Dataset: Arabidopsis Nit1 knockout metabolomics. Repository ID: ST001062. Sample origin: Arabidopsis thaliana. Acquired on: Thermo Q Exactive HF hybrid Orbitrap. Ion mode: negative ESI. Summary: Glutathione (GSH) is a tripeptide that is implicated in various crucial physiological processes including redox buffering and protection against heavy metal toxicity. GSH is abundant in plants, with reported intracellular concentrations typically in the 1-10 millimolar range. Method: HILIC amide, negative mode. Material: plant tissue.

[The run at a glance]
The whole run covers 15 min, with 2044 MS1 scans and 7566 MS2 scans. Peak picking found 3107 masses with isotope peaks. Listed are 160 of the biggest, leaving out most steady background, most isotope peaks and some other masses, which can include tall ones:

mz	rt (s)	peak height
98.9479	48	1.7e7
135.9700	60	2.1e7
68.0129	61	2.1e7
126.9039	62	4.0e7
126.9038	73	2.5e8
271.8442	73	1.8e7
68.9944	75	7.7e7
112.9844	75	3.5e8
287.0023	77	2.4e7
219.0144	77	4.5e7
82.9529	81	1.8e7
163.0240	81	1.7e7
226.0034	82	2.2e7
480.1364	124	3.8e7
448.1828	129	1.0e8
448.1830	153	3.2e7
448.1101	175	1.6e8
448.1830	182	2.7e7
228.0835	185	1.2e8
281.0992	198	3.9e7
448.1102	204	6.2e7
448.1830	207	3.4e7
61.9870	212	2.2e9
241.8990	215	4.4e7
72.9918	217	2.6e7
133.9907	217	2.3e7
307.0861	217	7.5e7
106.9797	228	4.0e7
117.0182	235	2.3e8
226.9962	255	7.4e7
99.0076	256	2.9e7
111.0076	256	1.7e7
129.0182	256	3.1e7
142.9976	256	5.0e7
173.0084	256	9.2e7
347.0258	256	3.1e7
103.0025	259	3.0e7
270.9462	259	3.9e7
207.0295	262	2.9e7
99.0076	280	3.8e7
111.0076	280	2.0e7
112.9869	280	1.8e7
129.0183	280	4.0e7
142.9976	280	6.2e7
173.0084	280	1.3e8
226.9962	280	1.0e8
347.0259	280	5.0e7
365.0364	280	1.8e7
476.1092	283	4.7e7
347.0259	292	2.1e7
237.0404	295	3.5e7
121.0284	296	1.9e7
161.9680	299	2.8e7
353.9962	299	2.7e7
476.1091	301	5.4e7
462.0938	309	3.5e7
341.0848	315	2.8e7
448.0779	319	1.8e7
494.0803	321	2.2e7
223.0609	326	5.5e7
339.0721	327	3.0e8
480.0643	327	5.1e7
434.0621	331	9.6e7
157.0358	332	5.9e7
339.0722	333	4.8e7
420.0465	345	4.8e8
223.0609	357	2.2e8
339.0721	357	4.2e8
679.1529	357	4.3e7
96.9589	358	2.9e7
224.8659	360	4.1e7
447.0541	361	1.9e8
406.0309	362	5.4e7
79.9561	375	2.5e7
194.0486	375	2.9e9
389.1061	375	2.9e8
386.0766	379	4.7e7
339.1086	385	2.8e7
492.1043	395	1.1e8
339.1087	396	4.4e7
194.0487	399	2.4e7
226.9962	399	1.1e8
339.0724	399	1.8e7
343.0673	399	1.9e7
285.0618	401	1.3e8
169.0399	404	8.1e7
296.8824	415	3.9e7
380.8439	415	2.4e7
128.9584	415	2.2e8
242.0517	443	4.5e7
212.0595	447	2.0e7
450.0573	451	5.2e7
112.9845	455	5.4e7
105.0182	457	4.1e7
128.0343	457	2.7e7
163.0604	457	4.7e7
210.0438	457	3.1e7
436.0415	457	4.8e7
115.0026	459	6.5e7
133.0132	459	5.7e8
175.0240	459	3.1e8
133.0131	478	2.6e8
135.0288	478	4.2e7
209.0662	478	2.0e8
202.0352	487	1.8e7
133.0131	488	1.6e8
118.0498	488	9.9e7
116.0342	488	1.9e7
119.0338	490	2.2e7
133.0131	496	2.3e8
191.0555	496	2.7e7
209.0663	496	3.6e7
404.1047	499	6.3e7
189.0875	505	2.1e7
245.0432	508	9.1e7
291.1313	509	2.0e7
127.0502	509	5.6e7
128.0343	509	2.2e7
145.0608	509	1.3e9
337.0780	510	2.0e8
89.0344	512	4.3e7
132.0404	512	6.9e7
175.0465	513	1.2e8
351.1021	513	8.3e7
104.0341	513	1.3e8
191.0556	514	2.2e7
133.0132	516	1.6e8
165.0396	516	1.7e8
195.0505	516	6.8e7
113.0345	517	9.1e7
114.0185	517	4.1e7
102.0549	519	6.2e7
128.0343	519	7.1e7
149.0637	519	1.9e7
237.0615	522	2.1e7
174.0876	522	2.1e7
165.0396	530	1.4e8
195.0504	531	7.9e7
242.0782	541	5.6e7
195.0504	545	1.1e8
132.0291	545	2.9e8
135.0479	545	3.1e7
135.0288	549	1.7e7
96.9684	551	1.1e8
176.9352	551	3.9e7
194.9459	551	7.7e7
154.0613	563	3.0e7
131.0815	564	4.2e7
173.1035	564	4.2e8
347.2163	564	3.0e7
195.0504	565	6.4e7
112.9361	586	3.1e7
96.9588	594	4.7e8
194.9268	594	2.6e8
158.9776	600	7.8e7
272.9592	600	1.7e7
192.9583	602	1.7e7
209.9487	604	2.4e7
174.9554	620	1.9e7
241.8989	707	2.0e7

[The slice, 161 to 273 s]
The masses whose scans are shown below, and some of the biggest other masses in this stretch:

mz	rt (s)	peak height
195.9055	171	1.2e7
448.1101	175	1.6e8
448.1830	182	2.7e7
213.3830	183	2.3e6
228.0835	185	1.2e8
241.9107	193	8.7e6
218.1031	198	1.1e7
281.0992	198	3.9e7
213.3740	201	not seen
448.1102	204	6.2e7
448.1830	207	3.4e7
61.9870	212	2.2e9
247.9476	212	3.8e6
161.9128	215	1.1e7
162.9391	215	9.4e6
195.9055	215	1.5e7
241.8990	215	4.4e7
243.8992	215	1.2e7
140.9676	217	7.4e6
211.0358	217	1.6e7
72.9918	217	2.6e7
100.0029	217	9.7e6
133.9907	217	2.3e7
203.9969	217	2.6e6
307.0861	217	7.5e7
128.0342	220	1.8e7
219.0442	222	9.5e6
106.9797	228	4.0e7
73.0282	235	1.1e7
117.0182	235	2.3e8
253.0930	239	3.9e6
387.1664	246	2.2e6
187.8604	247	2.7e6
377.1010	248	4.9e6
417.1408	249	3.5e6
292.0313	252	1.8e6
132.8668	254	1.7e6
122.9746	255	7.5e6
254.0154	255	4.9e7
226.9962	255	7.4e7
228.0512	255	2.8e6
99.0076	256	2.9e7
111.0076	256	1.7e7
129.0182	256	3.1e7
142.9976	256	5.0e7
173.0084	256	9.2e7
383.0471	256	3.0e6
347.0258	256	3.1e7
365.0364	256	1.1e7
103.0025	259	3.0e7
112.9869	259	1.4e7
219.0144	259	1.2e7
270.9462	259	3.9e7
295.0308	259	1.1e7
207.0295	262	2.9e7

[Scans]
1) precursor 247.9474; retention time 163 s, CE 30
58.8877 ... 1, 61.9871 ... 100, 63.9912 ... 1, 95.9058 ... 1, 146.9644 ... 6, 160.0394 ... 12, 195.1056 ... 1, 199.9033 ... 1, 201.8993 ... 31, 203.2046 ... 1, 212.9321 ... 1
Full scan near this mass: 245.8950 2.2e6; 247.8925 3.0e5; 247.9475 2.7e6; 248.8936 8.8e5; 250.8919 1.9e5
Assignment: Reads as inorganic or metal-containing ion. Confidence 0.80.

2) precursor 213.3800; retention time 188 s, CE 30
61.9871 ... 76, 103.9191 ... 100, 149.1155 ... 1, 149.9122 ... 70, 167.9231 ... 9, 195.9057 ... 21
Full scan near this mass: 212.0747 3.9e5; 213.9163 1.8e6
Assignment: Reads as inorganic or metal-containing ion. Confidence 0.80.

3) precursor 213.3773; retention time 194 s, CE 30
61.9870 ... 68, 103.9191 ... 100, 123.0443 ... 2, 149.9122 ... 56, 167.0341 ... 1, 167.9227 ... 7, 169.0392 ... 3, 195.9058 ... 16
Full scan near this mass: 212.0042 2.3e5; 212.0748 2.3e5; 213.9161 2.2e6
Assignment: Reads as inorganic or metal-containing ion. Confidence 0.80.

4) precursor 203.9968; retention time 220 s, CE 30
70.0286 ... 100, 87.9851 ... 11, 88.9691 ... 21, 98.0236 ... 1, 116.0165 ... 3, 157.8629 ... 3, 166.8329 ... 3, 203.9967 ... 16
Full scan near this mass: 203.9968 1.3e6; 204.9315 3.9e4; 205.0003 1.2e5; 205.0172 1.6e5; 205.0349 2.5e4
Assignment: Ion C6H6NO5S-, likely [M-H]- of C6H7NO5S; structure open. Confidence 0.98. Class: Carboxylic acids and derivatives.
Annotated peaks:
- 70.0286: C3H4NO- (C3H2O4S lost)
- 87.9851: C2H2NOS- (C4H4O4 lost)
- 88.9691: C2HO2S- (C4H5NO3 lost)
- 203.9967: C6H6NO5S- (precursor)

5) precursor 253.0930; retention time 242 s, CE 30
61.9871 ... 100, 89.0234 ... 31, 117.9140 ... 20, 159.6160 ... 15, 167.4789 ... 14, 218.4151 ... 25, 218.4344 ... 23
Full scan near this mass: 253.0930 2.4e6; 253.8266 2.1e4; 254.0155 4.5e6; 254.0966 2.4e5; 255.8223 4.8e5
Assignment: Ion formula probably C9H17O8-. This scan alone may not settle the call. Some main peaks are unassigned, so the spectrum may be mixed.

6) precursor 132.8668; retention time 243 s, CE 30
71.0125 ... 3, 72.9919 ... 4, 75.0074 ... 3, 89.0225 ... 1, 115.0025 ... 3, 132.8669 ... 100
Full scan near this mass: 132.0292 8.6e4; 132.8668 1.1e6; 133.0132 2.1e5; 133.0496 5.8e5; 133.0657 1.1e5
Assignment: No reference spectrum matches. No confident formula.

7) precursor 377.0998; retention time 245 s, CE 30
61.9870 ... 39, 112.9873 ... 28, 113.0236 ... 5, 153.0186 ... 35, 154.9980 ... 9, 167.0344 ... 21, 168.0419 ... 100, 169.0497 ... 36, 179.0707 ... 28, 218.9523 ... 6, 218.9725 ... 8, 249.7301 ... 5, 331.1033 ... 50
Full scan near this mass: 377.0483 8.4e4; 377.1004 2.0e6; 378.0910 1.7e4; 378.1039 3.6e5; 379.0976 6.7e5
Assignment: Ion formula probably C16H22ClO8-. Confidence 0.77.
Annotated peaks:
- 112.9873: C4HO4-
- 113.0236: C5H5O3-
- 153.0186: C7H5O4-
- 167.0344: C8H7O4-
- 168.0419: C8H8O4-•
- 169.0497: C8H9O4-
- 179.0707: C10H11O3- (C6H11ClO5 lost)

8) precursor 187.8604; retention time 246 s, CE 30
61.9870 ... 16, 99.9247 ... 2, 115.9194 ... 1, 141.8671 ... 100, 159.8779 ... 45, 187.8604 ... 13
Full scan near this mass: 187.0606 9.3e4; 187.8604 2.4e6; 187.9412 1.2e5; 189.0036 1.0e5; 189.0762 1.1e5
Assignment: Reads as inorganic or metal-containing ion. Confidence 0.80.

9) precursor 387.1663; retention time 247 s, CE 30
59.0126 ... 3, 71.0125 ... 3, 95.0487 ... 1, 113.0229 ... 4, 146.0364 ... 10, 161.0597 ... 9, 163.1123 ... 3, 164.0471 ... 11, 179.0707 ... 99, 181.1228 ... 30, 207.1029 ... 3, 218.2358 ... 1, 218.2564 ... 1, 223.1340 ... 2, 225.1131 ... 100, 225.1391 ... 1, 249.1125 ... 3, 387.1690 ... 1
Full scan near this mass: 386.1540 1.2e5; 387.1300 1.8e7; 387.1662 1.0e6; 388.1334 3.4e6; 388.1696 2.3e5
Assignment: Ion C18H27O9-, likely [M-H]- of C18H28O9; structure open. This scan alone may not settle the call. Confidence 0.71. The spectrum may be mixed.
Annotated peaks:
- 161.0597: C10H9O2-
- 164.0471: C9H8O3-•
- 179.0707: C10H11O3-
- 181.1228: C11H17O2-

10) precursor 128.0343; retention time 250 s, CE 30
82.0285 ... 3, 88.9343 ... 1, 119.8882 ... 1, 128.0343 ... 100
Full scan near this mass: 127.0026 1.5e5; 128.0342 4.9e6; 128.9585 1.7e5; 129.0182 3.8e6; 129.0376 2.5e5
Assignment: The ion is C5H6NO3-. Confidence 0.96. Class: Carboxylic acids and derivatives. This scan alone may not settle the call.
Annotated peaks:
- 82.0285: C4H4NO- (CH2O2 lost)
- 128.0343: C5H6NO3- (precursor)

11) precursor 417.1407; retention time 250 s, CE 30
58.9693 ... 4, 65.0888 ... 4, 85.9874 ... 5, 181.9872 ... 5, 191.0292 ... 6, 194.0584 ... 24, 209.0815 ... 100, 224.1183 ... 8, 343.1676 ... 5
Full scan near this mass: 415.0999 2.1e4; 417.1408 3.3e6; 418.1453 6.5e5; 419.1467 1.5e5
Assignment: Likely Syringin, COc1cc(C=CCO)cc(OC)c1OC1OC(CO)C(O)C(O)C1O or a close isomer (C17H24O9, [M+HCOO]-). This scan alone may not settle the call. Confidence 0.72.
Annotated peaks:
- 209.0815: C11H13O4-

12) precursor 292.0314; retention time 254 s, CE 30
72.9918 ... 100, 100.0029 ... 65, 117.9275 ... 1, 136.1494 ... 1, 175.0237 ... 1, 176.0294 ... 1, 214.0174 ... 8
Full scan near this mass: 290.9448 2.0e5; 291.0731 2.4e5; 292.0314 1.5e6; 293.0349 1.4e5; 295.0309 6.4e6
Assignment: Reads as magnesium adduct ion (MgC11H10NO7-). Confidence 0.64.

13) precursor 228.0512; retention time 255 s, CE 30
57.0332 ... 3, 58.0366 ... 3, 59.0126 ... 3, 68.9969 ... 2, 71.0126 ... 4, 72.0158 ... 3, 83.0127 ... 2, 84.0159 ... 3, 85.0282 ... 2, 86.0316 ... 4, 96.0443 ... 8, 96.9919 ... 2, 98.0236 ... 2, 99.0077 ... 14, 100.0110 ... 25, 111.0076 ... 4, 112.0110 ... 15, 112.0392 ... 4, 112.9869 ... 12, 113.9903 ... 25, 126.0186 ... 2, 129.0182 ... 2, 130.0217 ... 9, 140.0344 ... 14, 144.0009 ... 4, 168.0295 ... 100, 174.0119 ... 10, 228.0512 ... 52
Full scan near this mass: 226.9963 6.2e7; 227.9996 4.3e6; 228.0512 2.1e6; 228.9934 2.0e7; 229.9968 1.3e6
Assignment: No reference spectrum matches. Formula candidates: C9H10NO6-, score 0.87. The first would be C9H11NO6 as [M-H]-. Under C9H10NO6-: fragment formulas: 168.0295 C7H6NO4-, 140.0344 C6H6NO3-, 112.9869 C4HO4-, 111.0076 C5H3O3-, 99.0077 C4H3O3-, 96.0443 C5H6NO-. Losses from the precursor: C2H4O2 to 168.0295. The spectrum may be mixed.

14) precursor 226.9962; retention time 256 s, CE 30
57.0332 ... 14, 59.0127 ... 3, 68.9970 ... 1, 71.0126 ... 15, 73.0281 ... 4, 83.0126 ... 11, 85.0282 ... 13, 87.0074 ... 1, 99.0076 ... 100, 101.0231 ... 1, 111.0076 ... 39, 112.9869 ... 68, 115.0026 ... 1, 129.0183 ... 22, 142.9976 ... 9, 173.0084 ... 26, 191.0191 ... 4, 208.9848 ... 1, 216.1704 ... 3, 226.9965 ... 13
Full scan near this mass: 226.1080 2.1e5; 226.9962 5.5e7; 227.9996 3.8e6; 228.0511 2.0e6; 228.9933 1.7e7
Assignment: Ion C6H8ClO7-, likely [M-H]- of C6H9ClO7; structure open. Confidence 0.81.
Structure candidates, most likely first:
- 0.08 O=C1OC(C(O)CO)C2(O)OC12O as [M+Cl]-
- 0.07 5-[(1S)-1,2-dihydroxyethyl]-4-hydroperoxyoxolane-2,3-dione, O=C1OC(C(O)CO)C(OO)C1=O as [M+Cl]-
- 0.06 5-[(1S)-1,2-dihydroxyethyl]-3,3-dihydroxyoxolane-2,4-dione, O=C1OC(C(O)CO)C(=O)C1(O)O as [M+Cl]-
- 0.04 O=C(O)C(O)C(O)C(Cl)C(O)C(=O)O as [M-H]- (in silico)
- 0.75 not listed
Annotated peaks:
- 57.0332: C3H5O- (C3H3ClO6 lost)
- 71.0126: C3H3O2- (C3H5ClO5 lost)
- 73.0281: C3H5O2- (C3H3ClO5 lost)
- 83.0126: C4H3O2- (C2H5ClO5 lost)
- 85.0282: C4H5O2- (C2H3ClO5 lost)
- 99.0076: C4H3O3- (C2H5ClO4 lost)
- 111.0076: C5H3O3-
- 112.9869: C4HO4-
- 129.0183: C5H5O4- (CH3ClO3 lost)
- 142.9976: C5H3O5-
- 173.0084: C6H5O6-
- 191.0191: C6H7O7- (HCl lost)
- 226.9965: C6H8ClO7- (precursor)

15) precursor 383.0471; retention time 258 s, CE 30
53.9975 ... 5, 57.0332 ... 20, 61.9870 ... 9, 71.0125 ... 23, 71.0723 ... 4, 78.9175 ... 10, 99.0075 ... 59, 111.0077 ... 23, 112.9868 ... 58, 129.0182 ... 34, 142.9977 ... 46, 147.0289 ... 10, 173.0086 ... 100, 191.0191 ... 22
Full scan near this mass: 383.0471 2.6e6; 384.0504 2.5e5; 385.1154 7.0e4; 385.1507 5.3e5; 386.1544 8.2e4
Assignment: Ion formula probably C12H15O14-. Confidence 0.82.
Annotated peaks:
- 57.0332: C3H5O-
- 71.0125: C3H3O2-
- 99.0075: C4H3O3-
- 111.0077: C5H3O3-
- 112.9868: C4HO4-
- 129.0182: C5H5O4-
- 142.9977: C5H3O5-
- 147.0289: C5H7O5-
- 173.0086: C6H5O6-
- 191.0191: C6H7O7- (C6H8O7 lost)

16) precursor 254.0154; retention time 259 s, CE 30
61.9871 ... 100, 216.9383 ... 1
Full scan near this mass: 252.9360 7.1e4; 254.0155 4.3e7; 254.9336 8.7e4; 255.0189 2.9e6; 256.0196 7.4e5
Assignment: Ion formula probably C6H8NO10-. Confidence 0.51.

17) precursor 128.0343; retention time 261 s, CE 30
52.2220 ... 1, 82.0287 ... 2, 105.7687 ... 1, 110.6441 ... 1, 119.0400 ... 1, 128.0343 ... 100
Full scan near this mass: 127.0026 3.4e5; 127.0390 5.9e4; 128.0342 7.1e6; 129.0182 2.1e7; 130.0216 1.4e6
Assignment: The ion is C5H6NO3-. This scan alone may not settle the call.

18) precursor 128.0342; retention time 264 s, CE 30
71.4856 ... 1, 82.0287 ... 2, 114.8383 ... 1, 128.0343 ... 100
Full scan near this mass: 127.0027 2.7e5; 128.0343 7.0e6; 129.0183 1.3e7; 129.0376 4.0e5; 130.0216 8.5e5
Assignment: The ion is C5H6NO3-. This scan alone may not settle the call.

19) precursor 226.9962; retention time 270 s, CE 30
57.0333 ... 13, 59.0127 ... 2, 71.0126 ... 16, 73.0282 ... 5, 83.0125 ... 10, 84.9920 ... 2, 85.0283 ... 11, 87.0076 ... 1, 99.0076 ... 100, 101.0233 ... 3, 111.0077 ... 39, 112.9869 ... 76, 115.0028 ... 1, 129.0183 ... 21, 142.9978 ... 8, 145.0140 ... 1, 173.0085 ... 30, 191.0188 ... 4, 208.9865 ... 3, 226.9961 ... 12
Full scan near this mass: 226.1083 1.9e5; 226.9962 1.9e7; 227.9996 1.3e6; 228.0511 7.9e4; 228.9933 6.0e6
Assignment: Ion C6H8ClO7-, likely [M-H]- of C6H9ClO7; structure open. Confidence 0.81.
Structure candidates, most likely first:
- 0.08 O=C1OC(C(O)CO)C2(O)OC12O as [M+Cl]-
- 0.07 5-[(1S)-1,2-dihydroxyethyl]-4-hydroperoxyoxolane-2,3-dione, O=C1OC(C(O)CO)C(OO)C1=O as [M+Cl]-
- 0.06 5-[(1S)-1,2-dihydroxyethyl]-3,3-dihydroxyoxolane-2,4-dione, O=C1OC(C(O)CO)C(=O)C1(O)O as [M+Cl]-
- 0.04 O=C(O)C(O)C(O)C(Cl)C(O)C(=O)O as [M-H]- (in silico)
- 0.75 not listed
Annotated peaks:
- 57.0333: C3H5O- (C3H3ClO6 lost)
- 71.0126: C3H3O2- (C3H5ClO5 lost)
- 73.0282: C3H5O2- (C3H3ClO5 lost)
- 83.0125: C4H3O2- (C2H5ClO5 lost)
- 85.0283: C4H5O2- (C2H3ClO5 lost)
- 99.0076: C4H3O3- (C2H5ClO4 lost)
- 111.0077: C5H3O3-
- 112.9869: C4HO4-
- 129.0183: C5H5O4- (CH3ClO3 lost)
- 142.9978: C5H3O5-
- 173.0085: C6H5O6-
- 191.0188: C6H7O7- (HCl lost)
- 226.9961: C6H8ClO7- (precursor)

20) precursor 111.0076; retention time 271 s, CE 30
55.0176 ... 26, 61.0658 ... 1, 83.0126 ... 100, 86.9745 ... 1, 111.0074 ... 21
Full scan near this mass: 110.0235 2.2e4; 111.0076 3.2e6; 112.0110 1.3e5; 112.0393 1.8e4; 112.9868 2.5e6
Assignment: This mass peaks at the same time as that of scan 14, which has this ion among its fragments, so it may be a piece formed before the scan. Without that clue: Ion C5H3O3-, likely [M-H]- of C5H4O3; structure open. Confidence 0.88.
Annotated peaks:
- 55.0176: C3H3O- (C2O2 lost)
- 83.0126: C4H3O2- (CO lost)
- 111.0074: C5H3O3- (precursor)

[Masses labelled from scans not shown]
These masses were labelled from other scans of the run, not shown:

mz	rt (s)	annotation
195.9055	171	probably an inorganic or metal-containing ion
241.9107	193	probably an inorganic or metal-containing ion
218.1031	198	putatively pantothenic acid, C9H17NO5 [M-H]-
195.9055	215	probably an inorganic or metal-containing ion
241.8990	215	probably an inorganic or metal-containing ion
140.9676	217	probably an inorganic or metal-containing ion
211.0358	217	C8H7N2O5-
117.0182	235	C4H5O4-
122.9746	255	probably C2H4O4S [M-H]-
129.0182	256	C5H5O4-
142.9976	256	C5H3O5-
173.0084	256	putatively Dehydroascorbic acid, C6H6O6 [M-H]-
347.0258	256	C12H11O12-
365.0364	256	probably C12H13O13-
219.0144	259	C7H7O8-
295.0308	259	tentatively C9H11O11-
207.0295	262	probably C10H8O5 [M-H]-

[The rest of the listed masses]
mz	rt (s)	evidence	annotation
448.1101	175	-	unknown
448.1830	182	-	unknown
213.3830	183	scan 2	probably an inorganic or metal-containing ion
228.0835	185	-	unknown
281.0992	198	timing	probably [M+NO3]- of the molecule that gives 218.1031 (putatively pantothenic acid)
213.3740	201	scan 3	probably an inorganic or metal-containing ion (not in the survey scan, so doubtful)
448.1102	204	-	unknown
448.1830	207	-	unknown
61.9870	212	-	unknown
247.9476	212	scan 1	probably an inorganic or metal-containing ion
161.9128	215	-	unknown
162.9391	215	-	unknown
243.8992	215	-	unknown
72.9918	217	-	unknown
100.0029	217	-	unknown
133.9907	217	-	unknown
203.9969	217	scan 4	probably C6H7NO5S [M-H]-
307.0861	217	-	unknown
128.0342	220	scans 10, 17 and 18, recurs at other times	probably C5H6NO3- (perhaps background, or a peak's tail)
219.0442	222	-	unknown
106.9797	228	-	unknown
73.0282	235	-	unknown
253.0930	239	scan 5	tentatively C9H17O8- (the spectrum may be mixed)
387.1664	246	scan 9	probably C18H28O9 [M-H]- (the spectrum may be mixed)
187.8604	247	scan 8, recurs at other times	probably an inorganic or metal-containing ion (perhaps background, or a peak's tail)
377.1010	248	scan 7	tentatively C16H22ClO8-
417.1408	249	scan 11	likely Syringin or an isomer, C17H24O9 [M+HCOO]-
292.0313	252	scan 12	probably a magnesium adduct ion
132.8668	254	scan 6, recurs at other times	unknown (perhaps background, or a peak's tail)
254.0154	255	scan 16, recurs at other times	tentatively C6H8NO10- (perhaps background, or a peak's tail)
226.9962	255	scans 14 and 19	probably C6H9ClO7 [M-H]-
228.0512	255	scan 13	unknown
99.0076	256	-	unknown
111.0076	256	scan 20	probably C5H4O3 [M-H]-
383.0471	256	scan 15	tentatively C12H15O14-
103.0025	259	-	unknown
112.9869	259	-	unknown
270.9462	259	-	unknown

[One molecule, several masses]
- At 198 s, 2 masses probably come from one molecule, putatively pantothenic acid (C9H17NO5): 218.1031 [M-H]- and 281.0992 [M+NO3]-.